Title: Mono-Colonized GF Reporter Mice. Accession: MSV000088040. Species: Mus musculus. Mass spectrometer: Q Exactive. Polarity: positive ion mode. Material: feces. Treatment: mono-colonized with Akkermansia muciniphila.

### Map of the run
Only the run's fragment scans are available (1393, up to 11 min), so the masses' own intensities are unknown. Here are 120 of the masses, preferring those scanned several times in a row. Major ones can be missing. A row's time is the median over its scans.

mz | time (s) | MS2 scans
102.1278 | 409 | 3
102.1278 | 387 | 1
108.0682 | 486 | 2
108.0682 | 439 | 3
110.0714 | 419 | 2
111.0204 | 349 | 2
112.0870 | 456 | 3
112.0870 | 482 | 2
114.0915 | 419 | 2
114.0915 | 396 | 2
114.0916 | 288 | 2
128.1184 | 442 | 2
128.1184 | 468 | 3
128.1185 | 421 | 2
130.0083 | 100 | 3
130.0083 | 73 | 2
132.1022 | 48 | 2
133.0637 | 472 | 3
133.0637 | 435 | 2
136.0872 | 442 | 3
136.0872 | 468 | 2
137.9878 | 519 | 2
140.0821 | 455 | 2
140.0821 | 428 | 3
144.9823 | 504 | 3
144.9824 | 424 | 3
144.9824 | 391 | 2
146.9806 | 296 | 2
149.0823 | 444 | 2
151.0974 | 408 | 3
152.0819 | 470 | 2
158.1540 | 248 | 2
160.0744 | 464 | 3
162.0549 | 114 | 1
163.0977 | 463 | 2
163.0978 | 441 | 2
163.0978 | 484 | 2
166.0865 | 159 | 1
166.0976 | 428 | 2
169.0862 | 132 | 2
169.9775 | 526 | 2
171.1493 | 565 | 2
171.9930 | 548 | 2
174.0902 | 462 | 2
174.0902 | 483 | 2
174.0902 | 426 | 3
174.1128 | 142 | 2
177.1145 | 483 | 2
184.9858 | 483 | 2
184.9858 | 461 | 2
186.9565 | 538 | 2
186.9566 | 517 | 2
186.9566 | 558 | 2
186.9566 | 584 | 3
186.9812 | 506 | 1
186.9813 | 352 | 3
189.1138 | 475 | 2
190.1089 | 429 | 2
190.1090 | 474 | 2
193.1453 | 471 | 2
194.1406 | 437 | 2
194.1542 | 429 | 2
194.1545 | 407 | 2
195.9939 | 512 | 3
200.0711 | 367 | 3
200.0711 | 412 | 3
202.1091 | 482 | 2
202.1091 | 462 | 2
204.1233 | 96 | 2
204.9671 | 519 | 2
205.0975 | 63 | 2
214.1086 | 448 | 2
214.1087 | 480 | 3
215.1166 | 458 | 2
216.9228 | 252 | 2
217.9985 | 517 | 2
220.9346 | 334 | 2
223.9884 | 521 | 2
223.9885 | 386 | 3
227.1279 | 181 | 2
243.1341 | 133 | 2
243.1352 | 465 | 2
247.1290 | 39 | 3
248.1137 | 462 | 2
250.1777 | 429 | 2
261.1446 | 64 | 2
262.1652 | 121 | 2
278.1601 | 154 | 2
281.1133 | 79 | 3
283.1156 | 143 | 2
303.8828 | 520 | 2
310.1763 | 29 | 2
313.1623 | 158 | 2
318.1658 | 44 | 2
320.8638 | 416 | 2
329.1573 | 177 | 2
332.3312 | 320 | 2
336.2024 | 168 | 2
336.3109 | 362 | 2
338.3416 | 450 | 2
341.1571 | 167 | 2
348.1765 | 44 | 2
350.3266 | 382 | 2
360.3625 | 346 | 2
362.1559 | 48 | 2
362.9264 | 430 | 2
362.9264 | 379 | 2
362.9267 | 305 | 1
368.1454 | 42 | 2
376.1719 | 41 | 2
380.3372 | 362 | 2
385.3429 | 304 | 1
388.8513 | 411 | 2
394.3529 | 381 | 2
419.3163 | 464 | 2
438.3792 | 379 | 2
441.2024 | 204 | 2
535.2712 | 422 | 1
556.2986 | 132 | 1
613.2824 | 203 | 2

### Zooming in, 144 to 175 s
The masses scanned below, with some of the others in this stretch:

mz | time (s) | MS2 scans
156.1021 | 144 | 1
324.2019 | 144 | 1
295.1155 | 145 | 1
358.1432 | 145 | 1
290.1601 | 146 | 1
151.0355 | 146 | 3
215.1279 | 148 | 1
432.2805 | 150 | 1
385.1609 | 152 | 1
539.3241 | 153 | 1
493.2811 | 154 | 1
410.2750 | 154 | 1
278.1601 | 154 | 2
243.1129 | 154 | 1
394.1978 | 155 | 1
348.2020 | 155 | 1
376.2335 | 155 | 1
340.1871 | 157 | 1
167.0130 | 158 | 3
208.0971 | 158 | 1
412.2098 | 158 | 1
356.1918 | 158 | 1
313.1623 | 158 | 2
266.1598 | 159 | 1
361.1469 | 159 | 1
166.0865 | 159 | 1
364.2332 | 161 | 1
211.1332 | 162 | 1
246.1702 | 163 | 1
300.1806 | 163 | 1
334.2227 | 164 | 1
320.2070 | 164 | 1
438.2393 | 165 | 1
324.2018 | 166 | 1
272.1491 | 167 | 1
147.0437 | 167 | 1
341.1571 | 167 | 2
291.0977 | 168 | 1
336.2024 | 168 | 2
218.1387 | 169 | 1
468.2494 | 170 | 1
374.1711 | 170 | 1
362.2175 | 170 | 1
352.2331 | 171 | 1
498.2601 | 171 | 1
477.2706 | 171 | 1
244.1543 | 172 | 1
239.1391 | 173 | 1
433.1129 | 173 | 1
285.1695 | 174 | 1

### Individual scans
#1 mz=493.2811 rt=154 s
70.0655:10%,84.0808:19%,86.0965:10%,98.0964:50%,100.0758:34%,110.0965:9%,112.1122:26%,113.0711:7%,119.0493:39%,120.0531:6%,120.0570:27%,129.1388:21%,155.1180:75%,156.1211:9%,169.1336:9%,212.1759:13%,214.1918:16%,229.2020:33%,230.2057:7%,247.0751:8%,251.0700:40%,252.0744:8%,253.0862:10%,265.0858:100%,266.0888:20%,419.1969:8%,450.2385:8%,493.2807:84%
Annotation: Tentatively O=C1C2c3cc(ccc3OC2c2ccc(O)cc2)C2CC(O)=NCCCN1CCCCNCCCN2 or a related isomer (C28H36N4O4, [M+H]+). Estimated probability 0.52. Likely class: 2-arylbenzofuran flavonoids.
Peaks:
- 70.0655 = C4H8N+
- 84.0808 = C5H10N+
- 86.0965 = C5H12N+
- 98.0964 = C6H12N+
- 100.0758 = C5H10NO+
- 110.0965 = C7H12N+
- 112.1122 = C7H14N+
- 113.0711 = C5H9N2O+
- 119.0493 = C8H7O+
- 120.0570 = C8H8O+•
- 129.1388 = C7H17N2+
- 155.1180 = C8H15N2O+
- 169.1336 = C9H17N2O+
- 212.1759 = C11H22N3O+
- 214.1918 = C11H24N3O+
- 229.2020 = C11H25N4O+
- 247.0751 = C17H11O2+
- 251.0700 = C16H11O3+
- 253.0862 = C16H13O3+
- 265.0858 = C17H13O3+
- 419.1969 = C25H27N2O4+
- 450.2385 = C26H32N3O4+
- 493.2807 = C28H37N4O4+ (precursor)
Candidates for C28H36N4O4 [M+H]+, with the chance of each:
- 37% O=C1C2c3cc(ccc3OC2c2ccc(O)cc2)C2CC(O)=NCCCN1CCCCNCCCN2
- 8% O=C1CC2NCCCCNCCCN(CCCN1)C(=O)C1c3cc2ccc3OC1c1ccc(O)cc1
- 8% O=C1CC2NCCCNCCCCN(CCCN1)C(=O)C=Cc1ccc(O)c(c1)Oc1ccc2cc1
- 6% O=C1CC2NCCCNCCCCN(CCCN1)C(=O)C1c3c(cccc32)OC1c1ccc(O)cc1
- 41% other

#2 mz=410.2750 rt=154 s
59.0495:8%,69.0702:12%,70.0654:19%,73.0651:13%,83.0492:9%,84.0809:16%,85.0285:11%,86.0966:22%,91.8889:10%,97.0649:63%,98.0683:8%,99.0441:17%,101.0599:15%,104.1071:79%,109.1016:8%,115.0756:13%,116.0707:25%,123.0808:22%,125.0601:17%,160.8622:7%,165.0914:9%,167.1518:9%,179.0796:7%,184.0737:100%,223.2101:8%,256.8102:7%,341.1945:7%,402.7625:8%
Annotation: Low-mass fragments fit 125.0601 C7H9O2+, 123.0808 C8H11O+, 116.0707 C5H10NO2+, 115.0756 C6H11O2+, 109.1016 C8H13+, 104.1071 C5H14NO+, 101.0599 C5H9O2+, 97.0649 C6H9O+, 86.0966 C5H12N+, 85.0285 C4H5O2+, 84.0809 C5H10N+, 73.0651 C4H9O+, 70.0654 C4H8N+, 69.0702 C5H9+, 59.0495 C3H7O+. Commonly read as 104.1071 (choline), 84.0809 (lysine or pipecolate immonium), 70.0654 (proline immonium), though other structures fit. Formula: undetermined. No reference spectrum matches.

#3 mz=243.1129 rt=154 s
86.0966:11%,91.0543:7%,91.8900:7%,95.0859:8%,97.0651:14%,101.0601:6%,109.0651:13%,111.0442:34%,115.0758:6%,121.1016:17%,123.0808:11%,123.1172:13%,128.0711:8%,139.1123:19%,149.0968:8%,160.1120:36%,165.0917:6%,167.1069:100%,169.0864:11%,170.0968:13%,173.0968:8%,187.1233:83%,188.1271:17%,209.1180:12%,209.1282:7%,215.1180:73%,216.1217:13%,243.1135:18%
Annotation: Ion formula probably C14H15N2O2+. Estimated probability 0.74.
Peaks:
- 91.0543 = C7H7+
- 95.0859 = C7H11+
- 97.0651 = C6H9O+
- 101.0601 = C5H9O2+
- 109.0651 = C7H9O+
- 111.0442 = C6H7O2+
- 115.0758 = C6H11O2+
- 123.0808 = C8H11O+
- 128.0711 = C6H10NO2+
- 149.0968 = C10H13O+
- 160.1120 = C11H14N+
- 165.0917 = C10H13O2+
- 170.0968 = C12H12N+
- 173.0968 = C12H13O+
- 187.1233 = C12H15N2+
- 215.1180 = C13H15N2O+
- 243.1135 = C14H15N2O2+ (precursor)

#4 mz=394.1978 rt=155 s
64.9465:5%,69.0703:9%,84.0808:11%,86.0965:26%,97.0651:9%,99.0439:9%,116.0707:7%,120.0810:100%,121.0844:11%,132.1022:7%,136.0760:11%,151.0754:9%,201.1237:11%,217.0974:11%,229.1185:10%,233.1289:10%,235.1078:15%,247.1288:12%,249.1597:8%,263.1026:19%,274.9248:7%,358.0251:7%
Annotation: C19H28N3O6+; most likely C19H27N3O6 as [M+H]+. No structure assigned. Estimated probability 0.95. Likely class: Polypeptides.
Peaks:
- 69.0703 = C5H9+
- 84.0808 = C5H10N+
- 86.0965 = C5H12N+
- 97.0651 = C6H9O+
- 99.0439 = C5H7O2+
- 116.0707 = C5H10NO2+
- 120.0810 = C8H10N+
- 132.1022 = C6H14NO2+
- 136.0760 = C8H10NO+
- 151.0754 = C9H11O2+
- 201.1237 = C9H17N2O3+
- 217.0974 = C12H13N2O2+
- 229.1185 = C10H17N2O4+
- 233.1289 = C13H17N2O2+
- 235.1078 = C12H15N2O3+
- 247.1288 = C10H19N2O5+
- 249.1597 = C14H21N2O2+
- 263.1026 = C13H15N2O4+
Candidates for C19H27N3O6 [M+H]+, with the chance of each:
- 19% Phe-Asp-Ile, CCC(C)C(NC(=O)C(CC(=O)O)NC(=O)C(N)Cc1ccccc1)C(=O)O
- 13% Phe-Asp-Leu, CC(C)CC(NC(=O)C(CC(=O)O)NC(=O)C(N)Cc1ccccc1)C(=O)O
- 68% other

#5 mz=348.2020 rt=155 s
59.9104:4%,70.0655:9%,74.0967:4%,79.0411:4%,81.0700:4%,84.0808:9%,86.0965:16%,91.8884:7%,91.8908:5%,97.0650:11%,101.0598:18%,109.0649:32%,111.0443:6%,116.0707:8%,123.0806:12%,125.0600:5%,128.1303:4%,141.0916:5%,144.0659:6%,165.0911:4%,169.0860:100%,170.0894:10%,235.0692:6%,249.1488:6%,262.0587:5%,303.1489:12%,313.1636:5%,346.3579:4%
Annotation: C16H30NO7+; most likely C16H26O7 as [M+NH4]+. No structure assigned. Estimated probability 0.76.
Peaks:
- 81.0700 = C6H9+
- 97.0650 = C6H9O+
- 101.0598 = C5H9O2+
- 109.0649 = C7H9O+
- 111.0443 = C6H7O2+
- 123.0806 = C8H11O+
- 125.0600 = C7H9O2+
- 141.0916 = C8H13O2+
- 165.0911 = C10H13O2+
- 169.0860 = C9H13O3+
- 249.1488 = C15H21O3+
- 313.1636 = C16H25O6+

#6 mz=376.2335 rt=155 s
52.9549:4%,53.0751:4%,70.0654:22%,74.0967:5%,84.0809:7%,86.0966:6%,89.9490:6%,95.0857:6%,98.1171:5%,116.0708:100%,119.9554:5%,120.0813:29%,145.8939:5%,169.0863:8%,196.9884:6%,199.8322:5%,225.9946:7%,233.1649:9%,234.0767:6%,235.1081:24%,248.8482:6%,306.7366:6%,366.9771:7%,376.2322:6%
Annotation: Composition C18H34NO7+; not identified further. A better scan would help confirm this. Estimated probability 0.96.
Peaks:
- 95.0857 = C7H11+
- 169.0863 = C9H13O3+
- 376.2322 = C18H34NO7+ (precursor)

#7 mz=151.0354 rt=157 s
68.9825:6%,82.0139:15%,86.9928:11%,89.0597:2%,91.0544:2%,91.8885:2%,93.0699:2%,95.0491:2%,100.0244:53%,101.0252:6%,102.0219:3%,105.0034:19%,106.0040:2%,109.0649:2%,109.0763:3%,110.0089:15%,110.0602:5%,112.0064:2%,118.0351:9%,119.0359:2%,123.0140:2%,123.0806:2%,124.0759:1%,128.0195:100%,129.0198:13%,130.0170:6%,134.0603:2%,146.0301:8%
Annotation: Reads as magnesium adduct ion (MgC5H7N2O2+). Estimated probability 0.79.

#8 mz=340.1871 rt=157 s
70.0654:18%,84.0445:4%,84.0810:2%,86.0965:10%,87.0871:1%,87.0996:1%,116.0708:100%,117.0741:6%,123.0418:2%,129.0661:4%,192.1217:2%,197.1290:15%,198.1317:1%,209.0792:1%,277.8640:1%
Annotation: Tentatively CCC(C)C(NC(=O)C1CCC(=O)N1)C(=O)N1CCCC1C(=O)O or a related isomer (C16H25N3O5, [M+H]+). Estimated probability 0.60.
Peaks:
- 70.0654 = C4H8N+
- 86.0965 = C5H12N+
- 116.0708 = C5H10NO2+
- 129.0661 = C5H9N2O2+
- 197.1290 = C10H17N2O2+

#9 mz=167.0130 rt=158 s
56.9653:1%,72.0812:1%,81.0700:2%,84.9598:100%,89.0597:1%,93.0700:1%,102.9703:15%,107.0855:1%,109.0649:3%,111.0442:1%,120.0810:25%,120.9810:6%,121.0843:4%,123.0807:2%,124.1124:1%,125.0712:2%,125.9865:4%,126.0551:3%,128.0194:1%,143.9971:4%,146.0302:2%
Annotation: Reads as calcium adduct ion (CaC5H7N2O2+). Estimated probability 0.86.

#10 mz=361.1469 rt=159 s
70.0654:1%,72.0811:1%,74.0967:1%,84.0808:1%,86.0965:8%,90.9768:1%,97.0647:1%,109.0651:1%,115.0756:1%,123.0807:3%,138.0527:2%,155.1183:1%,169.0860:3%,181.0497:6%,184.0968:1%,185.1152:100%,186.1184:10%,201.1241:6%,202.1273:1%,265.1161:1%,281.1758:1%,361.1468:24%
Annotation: C14H26NaO9+; most likely C14H26O9 as [M+Na]+. No structure assigned. Estimated probability 0.81.
Peaks:
- 181.0497 = C9H9O4+
- 185.1152 = C8H18NaO3+
- 361.1468 = C14H26NaO9+ (precursor)
Candidates for C14H26O9 [M+Na]+, with the chance of each:
- 15% CCCCOCCOCCOC1OC(C(=O)O)C(O)C(O)C1O (in silico)
- 85% other

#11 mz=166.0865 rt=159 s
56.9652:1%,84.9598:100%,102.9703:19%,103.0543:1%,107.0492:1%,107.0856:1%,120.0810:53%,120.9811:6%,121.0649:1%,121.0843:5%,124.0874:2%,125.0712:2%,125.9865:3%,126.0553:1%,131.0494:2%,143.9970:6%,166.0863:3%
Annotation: Composition C9H12NO2+; not identified further. Possibly formed in the source. Much of the strong signal is not assigned to this ion.

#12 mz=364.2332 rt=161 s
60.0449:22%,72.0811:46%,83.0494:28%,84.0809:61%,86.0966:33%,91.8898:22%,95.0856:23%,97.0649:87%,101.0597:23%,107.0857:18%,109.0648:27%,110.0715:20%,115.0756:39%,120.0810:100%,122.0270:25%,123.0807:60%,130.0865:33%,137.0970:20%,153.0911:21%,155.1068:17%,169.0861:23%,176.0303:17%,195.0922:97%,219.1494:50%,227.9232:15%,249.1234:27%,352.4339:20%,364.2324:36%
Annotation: Composition C17H34NO7+; not identified further. A better scan would help confirm this. Estimated probability 0.97.
Peaks:
- 83.0494 = C5H7O+
- 95.0856 = C7H11+
- 97.0649 = C6H9O+
- 101.0597 = C5H9O2+
- 107.0857 = C8H11+
- 109.0648 = C7H9O+
- 115.0756 = C6H11O2+
- 123.0807 = C8H11O+
- 137.0970 = C9H13O+
- 153.0911 = C9H13O2+
- 155.1068 = C9H15O2+
- 169.0861 = C9H13O3+
- 364.2324 = C17H34NO7+ (precursor)

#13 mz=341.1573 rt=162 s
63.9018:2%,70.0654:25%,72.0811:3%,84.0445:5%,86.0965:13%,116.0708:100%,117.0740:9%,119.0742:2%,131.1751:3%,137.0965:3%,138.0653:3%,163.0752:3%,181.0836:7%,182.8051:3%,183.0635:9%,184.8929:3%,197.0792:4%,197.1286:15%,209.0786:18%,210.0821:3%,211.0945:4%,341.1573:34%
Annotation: Low-mass fragments fit 116.0708 C5H10NO2+, 86.0965 C5H12N+, 84.0445 C4H6NO+, 70.0654 C4H8N+. Commonly read as 70.0654 (proline immonium), though other structures fit. Formula: undetermined. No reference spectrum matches.

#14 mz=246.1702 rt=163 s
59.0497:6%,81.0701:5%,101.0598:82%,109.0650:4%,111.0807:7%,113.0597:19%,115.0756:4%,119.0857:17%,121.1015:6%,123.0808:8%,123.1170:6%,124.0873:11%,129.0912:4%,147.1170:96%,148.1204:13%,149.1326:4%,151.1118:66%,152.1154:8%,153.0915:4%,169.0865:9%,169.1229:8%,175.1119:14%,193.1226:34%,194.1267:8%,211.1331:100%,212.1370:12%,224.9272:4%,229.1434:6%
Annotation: C12H24NO4+; most likely C12H20O4 as [M+NH4]+. No structure assigned. Estimated probability 0.98.
Peaks:
- 59.0497 = C3H7O+
- 81.0701 = C6H9+
- 101.0598 = C5H9O2+
- 109.0650 = C7H9O+
- 111.0807 = C7H11O+
- 113.0597 = C6H9O2+
- 119.0857 = C9H11+
- 121.1015 = C9H13+
- 123.0808 = C8H11O+
- 123.1170 = C9H15+
- 129.0912 = C7H13O2+
- 147.1170 = C11H15+
- 149.1326 = C11H17+
- 151.1118 = C10H15O+
- 153.0915 = C9H13O2+
- 169.0865 = C9H13O3+
- 169.1229 = C10H17O2+
- 175.1119 = C12H15O+
- 193.1226 = C12H17O2+
- 211.1331 = C12H19O3+
- 229.1434 = C12H21O4+

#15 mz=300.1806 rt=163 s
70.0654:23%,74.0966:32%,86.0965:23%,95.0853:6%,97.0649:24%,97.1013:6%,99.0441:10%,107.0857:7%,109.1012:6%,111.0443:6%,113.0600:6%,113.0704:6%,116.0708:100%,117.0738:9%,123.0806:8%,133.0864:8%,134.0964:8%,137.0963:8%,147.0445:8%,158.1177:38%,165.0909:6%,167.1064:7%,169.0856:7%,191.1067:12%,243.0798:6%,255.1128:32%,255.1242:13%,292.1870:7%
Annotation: Composition C15H26NO5+; not identified further. Estimated probability 0.99.
Peaks:
- 70.0654 = C4H8N+
- 74.0966 = C4H12N+
- 86.0965 = C5H12N+
- 95.0853 = C7H11+
- 97.0649 = C6H9O+
- 97.1013 = C7H13+
- 99.0441 = C5H7O2+
- 107.0857 = C8H11+
- 109.1012 = C8H13+
- 111.0443 = C6H7O2+
- 113.0600 = C6H9O2+
- 116.0708 = C5H10NO2+
- 123.0806 = C8H11O+
- 133.0864 = C6H13O3+
- 134.0964 = C9H12N+
- 137.0963 = C9H13O+
- 147.0445 = C9H7O2+
- 158.1177 = C8H16NO2+
- 165.0909 = C10H13O2+
- 167.1064 = C10H15O2+
- 169.0856 = C9H13O3+
- 191.1067 = C12H15O2+
- 255.1242 = C13H19O5+

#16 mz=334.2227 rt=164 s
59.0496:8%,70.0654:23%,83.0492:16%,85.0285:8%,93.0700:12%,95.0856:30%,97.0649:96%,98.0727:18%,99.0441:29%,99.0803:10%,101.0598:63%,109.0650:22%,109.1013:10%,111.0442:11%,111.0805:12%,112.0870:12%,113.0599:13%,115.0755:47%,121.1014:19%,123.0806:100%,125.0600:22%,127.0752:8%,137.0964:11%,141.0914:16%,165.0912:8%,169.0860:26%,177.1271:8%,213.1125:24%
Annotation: Ion formula probably C16H32NO6+. Estimated probability 0.80.
Peaks:
- 59.0496 = C3H7O+
- 83.0492 = C5H7O+
- 85.0285 = C4H5O2+
- 93.0700 = C7H9+
- 95.0856 = C7H11+
- 97.0649 = C6H9O+
- 99.0441 = C5H7O2+
- 99.0803 = C6H11O+
- 101.0598 = C5H9O2+
- 109.0650 = C7H9O+
- 109.1013 = C8H13+
- 111.0442 = C6H7O2+
- 111.0805 = C7H11O+
- 113.0599 = C6H9O2+
- 115.0755 = C6H11O2+
- 121.1014 = C9H13+
- 123.0806 = C8H11O+
- 125.0600 = C7H9O2+
- 127.0752 = C7H11O2+
- 137.0964 = C9H13O+
- 141.0914 = C8H13O2+
- 165.0912 = C10H13O2+
- 169.0860 = C9H13O3+
- 177.1271 = C12H17O+

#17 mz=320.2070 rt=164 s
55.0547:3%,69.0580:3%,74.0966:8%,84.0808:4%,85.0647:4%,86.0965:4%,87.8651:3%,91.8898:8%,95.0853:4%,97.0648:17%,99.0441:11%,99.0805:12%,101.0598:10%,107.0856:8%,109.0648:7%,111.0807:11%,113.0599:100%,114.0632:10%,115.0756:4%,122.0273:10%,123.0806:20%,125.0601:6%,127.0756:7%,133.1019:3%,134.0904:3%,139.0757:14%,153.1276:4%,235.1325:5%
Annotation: C15H30NO6+; most likely C15H26O6 as [M+NH4]+. No structure assigned. Estimated probability 0.90.
Peaks:
- 85.0647 = C5H9O+
- 95.0853 = C7H11+
- 97.0648 = C6H9O+
- 99.0441 = C5H7O2+
- 99.0805 = C6H11O+
- 101.0598 = C5H9O2+
- 107.0856 = C8H11+
- 109.0648 = C7H9O+
- 111.0807 = C7H11O+
- 113.0599 = C6H9O2+
- 123.0806 = C8H11O+
- 125.0601 = C7H9O2+
- 127.0756 = C7H11O2+
- 139.0757 = C8H11O2+
- 235.1325 = C14H19O3+
Candidates for C15H26O6 [M+NH4]+, with the chance of each:
- 15% CC1(C)OCC(C2OC(C)(C)OC2C2COC(C)(C)O2)O1
- 8% COC1(C)C(C)(C2COC(C)(C)O2)OC2(C)OCOC21C
- 3% C=CC(O)(C1COC(C)(C)O1)C(OC)C1COC(C)(C)O1
- 74% other

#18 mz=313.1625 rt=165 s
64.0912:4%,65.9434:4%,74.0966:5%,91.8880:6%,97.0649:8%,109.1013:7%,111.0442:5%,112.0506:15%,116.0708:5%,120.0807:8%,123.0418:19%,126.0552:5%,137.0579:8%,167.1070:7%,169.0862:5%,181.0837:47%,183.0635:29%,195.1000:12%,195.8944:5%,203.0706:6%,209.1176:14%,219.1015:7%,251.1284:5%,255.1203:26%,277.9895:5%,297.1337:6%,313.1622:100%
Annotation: Low-mass fragments fit 126.0552 C6H8NO2+, 120.0807 C8H10N+, 116.0708 C5H10NO2+, 112.0506 C4H6N3O+, 111.0442 C6H7O2+, 109.1013 C8H13+, 97.0649 C6H9O+, 74.0966 C4H12N+. Commonly read as 120.0807 (phenylalanine immonium), though other structures fit. Formula: undetermined. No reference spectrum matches.

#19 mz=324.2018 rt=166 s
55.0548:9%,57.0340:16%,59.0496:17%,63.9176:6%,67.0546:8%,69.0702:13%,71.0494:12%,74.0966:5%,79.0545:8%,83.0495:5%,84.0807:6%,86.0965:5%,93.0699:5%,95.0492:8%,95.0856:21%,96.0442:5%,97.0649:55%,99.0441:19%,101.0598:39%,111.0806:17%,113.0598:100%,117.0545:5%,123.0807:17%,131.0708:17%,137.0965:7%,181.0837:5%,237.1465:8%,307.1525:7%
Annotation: C14H30NO7+; most likely C14H26O7 as [M+NH4]+. No structure assigned. Estimated probability 0.90.
Peaks:
- 55.0548 = C4H7+
- 57.0340 = C3H5O+
- 59.0496 = C3H7O+
- 67.0546 = C5H7+
- 69.0702 = C5H9+
- 71.0494 = C4H7O+
- 79.0545 = C6H7+
- 83.0495 = C5H7O+
- 93.0699 = C7H9+
- 95.0492 = C6H7O+
- 95.0856 = C7H11+
- 97.0649 = C6H9O+
- 99.0441 = C5H7O2+
- 101.0598 = C5H9O2+
- 111.0806 = C7H11O+
- 113.0598 = C6H9O2+
- 117.0545 = C5H9O3+
- 123.0807 = C8H11O+
- 131.0708 = C6H11O3+
- 137.0965 = C9H13O+

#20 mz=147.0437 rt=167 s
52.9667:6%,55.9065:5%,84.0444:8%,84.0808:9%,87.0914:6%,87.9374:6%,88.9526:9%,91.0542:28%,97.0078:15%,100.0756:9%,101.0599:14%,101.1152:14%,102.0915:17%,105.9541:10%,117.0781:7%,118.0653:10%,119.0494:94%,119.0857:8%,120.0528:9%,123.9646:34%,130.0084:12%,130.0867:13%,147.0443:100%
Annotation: Composition C9H7O2+; not identified further.

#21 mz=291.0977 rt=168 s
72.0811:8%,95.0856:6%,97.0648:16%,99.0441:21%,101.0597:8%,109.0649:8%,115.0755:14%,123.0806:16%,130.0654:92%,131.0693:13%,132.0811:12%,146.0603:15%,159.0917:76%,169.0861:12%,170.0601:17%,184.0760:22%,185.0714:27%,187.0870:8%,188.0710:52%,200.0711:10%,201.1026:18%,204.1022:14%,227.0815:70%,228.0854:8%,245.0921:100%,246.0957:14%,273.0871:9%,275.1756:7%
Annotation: Tentatively Malonyltryptophan, O=C(O)CC(=O)NC(Cc1c[nH]c2ccccc12)C(=O)O (C14H14N2O5, [M+H]+). Estimated probability 0.51. Likely class: Carboxylic acids and derivatives.
Peaks:
- 72.0811 = C4H10N+
- 95.0856 = C7H11+
- 97.0648 = C6H9O+
- 99.0441 = C5H7O2+
- 101.0597 = C5H9O2+
- 109.0649 = C7H9O+
- 115.0755 = C6H11O2+
- 123.0806 = C8H11O+
- 130.0654 = C9H8N+
- 132.0811 = C9H10N+
- 146.0603 = C9H8NO+
- 159.0917 = C10H11N2+
- 170.0601 = C11H8NO+
- 184.0760 = C12H10NO+
- 185.0714 = C11H9N2O+
- 187.0870 = C11H11N2O+
- 188.0710 = C11H10NO2+
- 200.0711 = C12H10NO2+
- 201.1026 = C12H13N2O+
- 204.1022 = C12H14NO2+
- 227.0815 = C13H11N2O2+
- 245.0921 = C13H13N2O3+
- 273.0871 = C14H13N2O4+
Candidates for C14H14N2O5 [M+H]+, with the chance of each:
- 51% Malonyltryptophan, O=C(O)CC(=O)NC(Cc1c[nH]c2ccccc12)C(=O)O
- 49% other

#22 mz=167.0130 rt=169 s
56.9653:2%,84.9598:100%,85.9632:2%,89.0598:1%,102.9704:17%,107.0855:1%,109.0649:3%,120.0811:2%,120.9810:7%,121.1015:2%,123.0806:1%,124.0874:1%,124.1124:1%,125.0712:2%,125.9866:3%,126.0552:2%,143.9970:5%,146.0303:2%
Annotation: Reads as inorganic or metal-containing ion. Estimated probability 0.80.

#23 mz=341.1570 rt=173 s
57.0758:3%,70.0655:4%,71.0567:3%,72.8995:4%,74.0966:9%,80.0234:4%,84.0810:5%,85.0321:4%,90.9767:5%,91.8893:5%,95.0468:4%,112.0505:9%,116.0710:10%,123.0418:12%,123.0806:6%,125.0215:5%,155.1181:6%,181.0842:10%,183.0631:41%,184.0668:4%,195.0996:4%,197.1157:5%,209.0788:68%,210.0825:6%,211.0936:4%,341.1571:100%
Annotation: C15H26NaO7+; most likely C15H26O7 as [M+Na]+. No structure assigned. Estimated probability 0.76.
Peaks:
- 95.0468 = C4H8NaO+
- 123.0418 = C5H8NaO2+
- 123.0806 = C8H11O+
- 125.0215 = C4H6NaO3+
- 181.0842 = C8H14NaO3+
- 183.0631 = C7H12NaO4+
- 195.0996 = C9H16NaO3+
- 197.1157 = C9H18NaO3+
- 209.0788 = C9H14NaO4+
- 211.0936 = C9H16NaO4+
- 341.1571 = C15H26NaO7+ (precursor)

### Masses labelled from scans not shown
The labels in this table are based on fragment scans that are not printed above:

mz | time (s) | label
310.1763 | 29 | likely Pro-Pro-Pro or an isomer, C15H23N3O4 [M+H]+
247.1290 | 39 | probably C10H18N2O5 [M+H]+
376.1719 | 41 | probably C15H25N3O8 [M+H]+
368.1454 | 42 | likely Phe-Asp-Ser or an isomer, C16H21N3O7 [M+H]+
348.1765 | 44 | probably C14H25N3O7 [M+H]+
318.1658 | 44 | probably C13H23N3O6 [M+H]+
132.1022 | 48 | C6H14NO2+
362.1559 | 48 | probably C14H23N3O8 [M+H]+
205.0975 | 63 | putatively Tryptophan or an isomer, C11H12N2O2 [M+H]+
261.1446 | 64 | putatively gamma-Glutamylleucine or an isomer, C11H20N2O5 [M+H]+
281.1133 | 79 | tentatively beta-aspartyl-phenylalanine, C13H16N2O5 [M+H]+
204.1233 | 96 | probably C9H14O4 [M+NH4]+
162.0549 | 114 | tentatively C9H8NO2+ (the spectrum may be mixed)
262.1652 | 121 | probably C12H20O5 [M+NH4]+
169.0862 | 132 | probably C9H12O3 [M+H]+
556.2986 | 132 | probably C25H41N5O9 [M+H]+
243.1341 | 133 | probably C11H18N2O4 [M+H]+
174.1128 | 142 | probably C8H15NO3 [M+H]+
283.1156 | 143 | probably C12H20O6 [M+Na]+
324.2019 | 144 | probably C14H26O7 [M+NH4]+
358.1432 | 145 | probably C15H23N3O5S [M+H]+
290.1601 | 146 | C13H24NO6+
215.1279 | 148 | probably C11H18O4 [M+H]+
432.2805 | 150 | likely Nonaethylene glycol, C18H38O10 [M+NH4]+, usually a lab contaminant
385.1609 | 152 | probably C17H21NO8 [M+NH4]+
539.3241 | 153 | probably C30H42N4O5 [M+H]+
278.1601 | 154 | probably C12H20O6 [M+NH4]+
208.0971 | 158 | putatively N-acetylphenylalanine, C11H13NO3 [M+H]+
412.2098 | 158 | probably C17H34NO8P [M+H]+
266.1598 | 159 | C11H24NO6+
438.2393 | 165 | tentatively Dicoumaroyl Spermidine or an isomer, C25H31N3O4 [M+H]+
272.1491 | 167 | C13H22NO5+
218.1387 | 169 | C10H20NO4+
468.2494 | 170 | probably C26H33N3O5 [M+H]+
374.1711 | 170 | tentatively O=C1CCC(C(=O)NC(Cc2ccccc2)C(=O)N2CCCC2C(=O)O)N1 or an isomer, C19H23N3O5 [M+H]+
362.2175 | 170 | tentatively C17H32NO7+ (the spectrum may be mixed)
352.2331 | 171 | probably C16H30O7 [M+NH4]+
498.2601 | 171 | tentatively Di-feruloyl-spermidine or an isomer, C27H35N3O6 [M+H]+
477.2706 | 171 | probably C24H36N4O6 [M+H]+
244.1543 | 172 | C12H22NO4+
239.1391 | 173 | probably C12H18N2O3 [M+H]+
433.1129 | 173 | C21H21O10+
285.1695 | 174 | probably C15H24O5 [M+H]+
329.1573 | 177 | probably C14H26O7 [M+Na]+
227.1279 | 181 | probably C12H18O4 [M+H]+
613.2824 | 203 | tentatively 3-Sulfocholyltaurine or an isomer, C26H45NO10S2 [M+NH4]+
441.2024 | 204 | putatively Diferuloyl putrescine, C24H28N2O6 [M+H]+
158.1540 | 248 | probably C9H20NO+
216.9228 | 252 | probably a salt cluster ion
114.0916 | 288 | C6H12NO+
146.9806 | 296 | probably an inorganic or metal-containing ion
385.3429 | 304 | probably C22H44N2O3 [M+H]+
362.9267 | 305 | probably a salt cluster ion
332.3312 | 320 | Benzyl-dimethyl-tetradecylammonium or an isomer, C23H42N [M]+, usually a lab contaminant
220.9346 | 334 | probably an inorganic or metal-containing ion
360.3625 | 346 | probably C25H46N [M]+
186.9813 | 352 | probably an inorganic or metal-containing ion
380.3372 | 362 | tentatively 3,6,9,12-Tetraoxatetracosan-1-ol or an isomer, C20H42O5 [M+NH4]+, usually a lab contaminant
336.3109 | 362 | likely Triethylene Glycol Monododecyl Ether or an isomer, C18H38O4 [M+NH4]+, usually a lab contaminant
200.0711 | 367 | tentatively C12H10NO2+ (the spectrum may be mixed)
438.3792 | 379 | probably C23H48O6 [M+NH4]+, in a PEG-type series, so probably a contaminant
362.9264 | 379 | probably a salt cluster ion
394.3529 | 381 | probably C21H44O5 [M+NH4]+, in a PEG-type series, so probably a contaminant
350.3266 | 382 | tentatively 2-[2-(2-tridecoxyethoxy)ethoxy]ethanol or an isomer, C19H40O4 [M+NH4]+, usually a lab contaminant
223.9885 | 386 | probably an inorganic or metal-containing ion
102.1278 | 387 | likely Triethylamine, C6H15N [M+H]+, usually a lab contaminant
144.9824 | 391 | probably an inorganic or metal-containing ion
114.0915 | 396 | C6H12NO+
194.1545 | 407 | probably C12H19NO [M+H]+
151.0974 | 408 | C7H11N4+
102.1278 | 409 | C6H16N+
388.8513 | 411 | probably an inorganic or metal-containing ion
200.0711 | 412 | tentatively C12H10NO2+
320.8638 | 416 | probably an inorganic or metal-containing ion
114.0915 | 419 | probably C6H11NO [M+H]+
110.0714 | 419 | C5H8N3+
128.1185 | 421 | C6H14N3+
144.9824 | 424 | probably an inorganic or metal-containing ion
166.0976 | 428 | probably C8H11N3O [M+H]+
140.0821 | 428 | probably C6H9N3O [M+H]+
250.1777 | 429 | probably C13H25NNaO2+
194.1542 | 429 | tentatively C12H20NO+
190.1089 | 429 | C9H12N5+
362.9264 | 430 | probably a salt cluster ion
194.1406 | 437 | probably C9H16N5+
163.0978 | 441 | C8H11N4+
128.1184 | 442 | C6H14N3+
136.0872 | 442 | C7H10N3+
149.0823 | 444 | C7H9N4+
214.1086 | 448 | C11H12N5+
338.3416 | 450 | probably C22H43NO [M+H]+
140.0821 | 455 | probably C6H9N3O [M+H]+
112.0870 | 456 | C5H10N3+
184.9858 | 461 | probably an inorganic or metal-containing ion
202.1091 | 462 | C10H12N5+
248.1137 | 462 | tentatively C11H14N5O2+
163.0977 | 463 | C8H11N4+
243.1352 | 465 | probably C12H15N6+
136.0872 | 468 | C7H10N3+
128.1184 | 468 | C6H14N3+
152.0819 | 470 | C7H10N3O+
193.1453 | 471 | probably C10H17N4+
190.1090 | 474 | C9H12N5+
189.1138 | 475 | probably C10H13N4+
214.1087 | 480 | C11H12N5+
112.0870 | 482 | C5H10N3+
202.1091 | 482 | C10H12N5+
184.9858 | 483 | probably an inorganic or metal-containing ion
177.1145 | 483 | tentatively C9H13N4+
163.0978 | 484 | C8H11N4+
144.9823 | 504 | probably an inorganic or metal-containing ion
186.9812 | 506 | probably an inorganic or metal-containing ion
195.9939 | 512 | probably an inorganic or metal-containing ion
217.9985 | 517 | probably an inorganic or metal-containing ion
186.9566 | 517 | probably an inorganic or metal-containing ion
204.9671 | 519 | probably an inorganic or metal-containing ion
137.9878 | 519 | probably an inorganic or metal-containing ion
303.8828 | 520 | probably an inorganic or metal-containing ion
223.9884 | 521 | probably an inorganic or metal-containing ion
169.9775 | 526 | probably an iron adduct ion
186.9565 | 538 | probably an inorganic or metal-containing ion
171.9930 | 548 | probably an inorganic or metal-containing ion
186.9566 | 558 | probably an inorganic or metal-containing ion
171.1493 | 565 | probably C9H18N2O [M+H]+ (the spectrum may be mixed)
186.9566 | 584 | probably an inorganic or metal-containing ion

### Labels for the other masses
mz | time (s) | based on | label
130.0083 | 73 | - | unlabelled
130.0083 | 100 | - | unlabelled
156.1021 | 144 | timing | probably [M+H-H2O]+ of the molecule that gives 174.1128 (C8H15NO3)
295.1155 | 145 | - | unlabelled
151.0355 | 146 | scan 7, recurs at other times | probably a magnesium adduct ion (perhaps background, or a peak's tail)
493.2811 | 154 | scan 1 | tentatively O=C1C2c3cc(ccc3OC2c2ccc(O)cc2)C2CC(O)=NCCCN1CCCCNCCCN2 or an isomer, C28H36N4O4 [M+H]+
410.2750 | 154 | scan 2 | unlabelled
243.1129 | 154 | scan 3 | tentatively C14H15N2O2+
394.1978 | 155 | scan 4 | probably C19H27N3O6 [M+H]+
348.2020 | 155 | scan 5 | probably C16H26O7 [M+NH4]+
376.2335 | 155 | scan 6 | probably C18H34NO7+
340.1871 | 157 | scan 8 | tentatively CCC(C)C(NC(=O)C1CCC(=O)N1)C(=O)N1CCCC1C(=O)O or an isomer, C16H25N3O5 [M+H]+
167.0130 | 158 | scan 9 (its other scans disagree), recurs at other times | probably a calcium adduct ion (perhaps background, or a peak's tail)
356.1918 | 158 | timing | probably [M+NH4]+ of the molecule that gives 361.1469 (C14H26O9)
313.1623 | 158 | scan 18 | unlabelled
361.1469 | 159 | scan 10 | probably C14H26O9 [M+Na]+
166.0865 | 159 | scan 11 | probably C9H12NO2+ (the spectrum may be mixed)
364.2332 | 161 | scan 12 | probably C17H34NO7+
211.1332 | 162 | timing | probably [M+H-H2O]+ of the molecule that gives 246.1702 (C12H20O4)
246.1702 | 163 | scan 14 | probably C12H20O4 [M+NH4]+
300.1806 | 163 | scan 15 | C15H26NO5+
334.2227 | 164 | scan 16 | tentatively C16H32NO6+
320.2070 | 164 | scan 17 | probably C15H26O6 [M+NH4]+
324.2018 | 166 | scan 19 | probably C14H26O7 [M+NH4]+
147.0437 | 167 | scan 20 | probably C9H7O2+
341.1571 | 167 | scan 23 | probably C15H26O7 [M+Na]+
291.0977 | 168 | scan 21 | tentatively Malonyltryptophan, C14H14N2O5 [M+H]+
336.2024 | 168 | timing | probably [M+NH4]+ of the molecule that gives 341.1571 (C15H26O7)
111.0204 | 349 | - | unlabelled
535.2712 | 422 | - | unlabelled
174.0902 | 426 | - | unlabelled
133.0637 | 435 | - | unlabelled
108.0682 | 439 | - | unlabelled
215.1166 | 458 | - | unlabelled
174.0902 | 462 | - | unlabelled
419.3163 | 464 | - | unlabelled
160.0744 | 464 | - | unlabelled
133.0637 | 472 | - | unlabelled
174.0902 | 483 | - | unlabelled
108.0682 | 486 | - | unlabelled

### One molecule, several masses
- At 142 s, 2 masses probably come from one molecule, C8H15NO3: 174.1128 [M+H]+ and 156.1021 [M+H-H2O]+.
- At 159 s, 2 masses probably come from one molecule, C14H26O9: 361.1469 [M+Na]+ and 356.1918 [M+NH4]+.
- At 163 s, 2 masses probably come from one molecule, C12H20O4: 246.1702 [M+NH4]+ and 211.1332 [M+H-H2O]+.
- At 167 s, 2 masses probably come from one molecule, C15H26O7: 341.1571 [M+Na]+ and 336.2024 [M+NH4]+.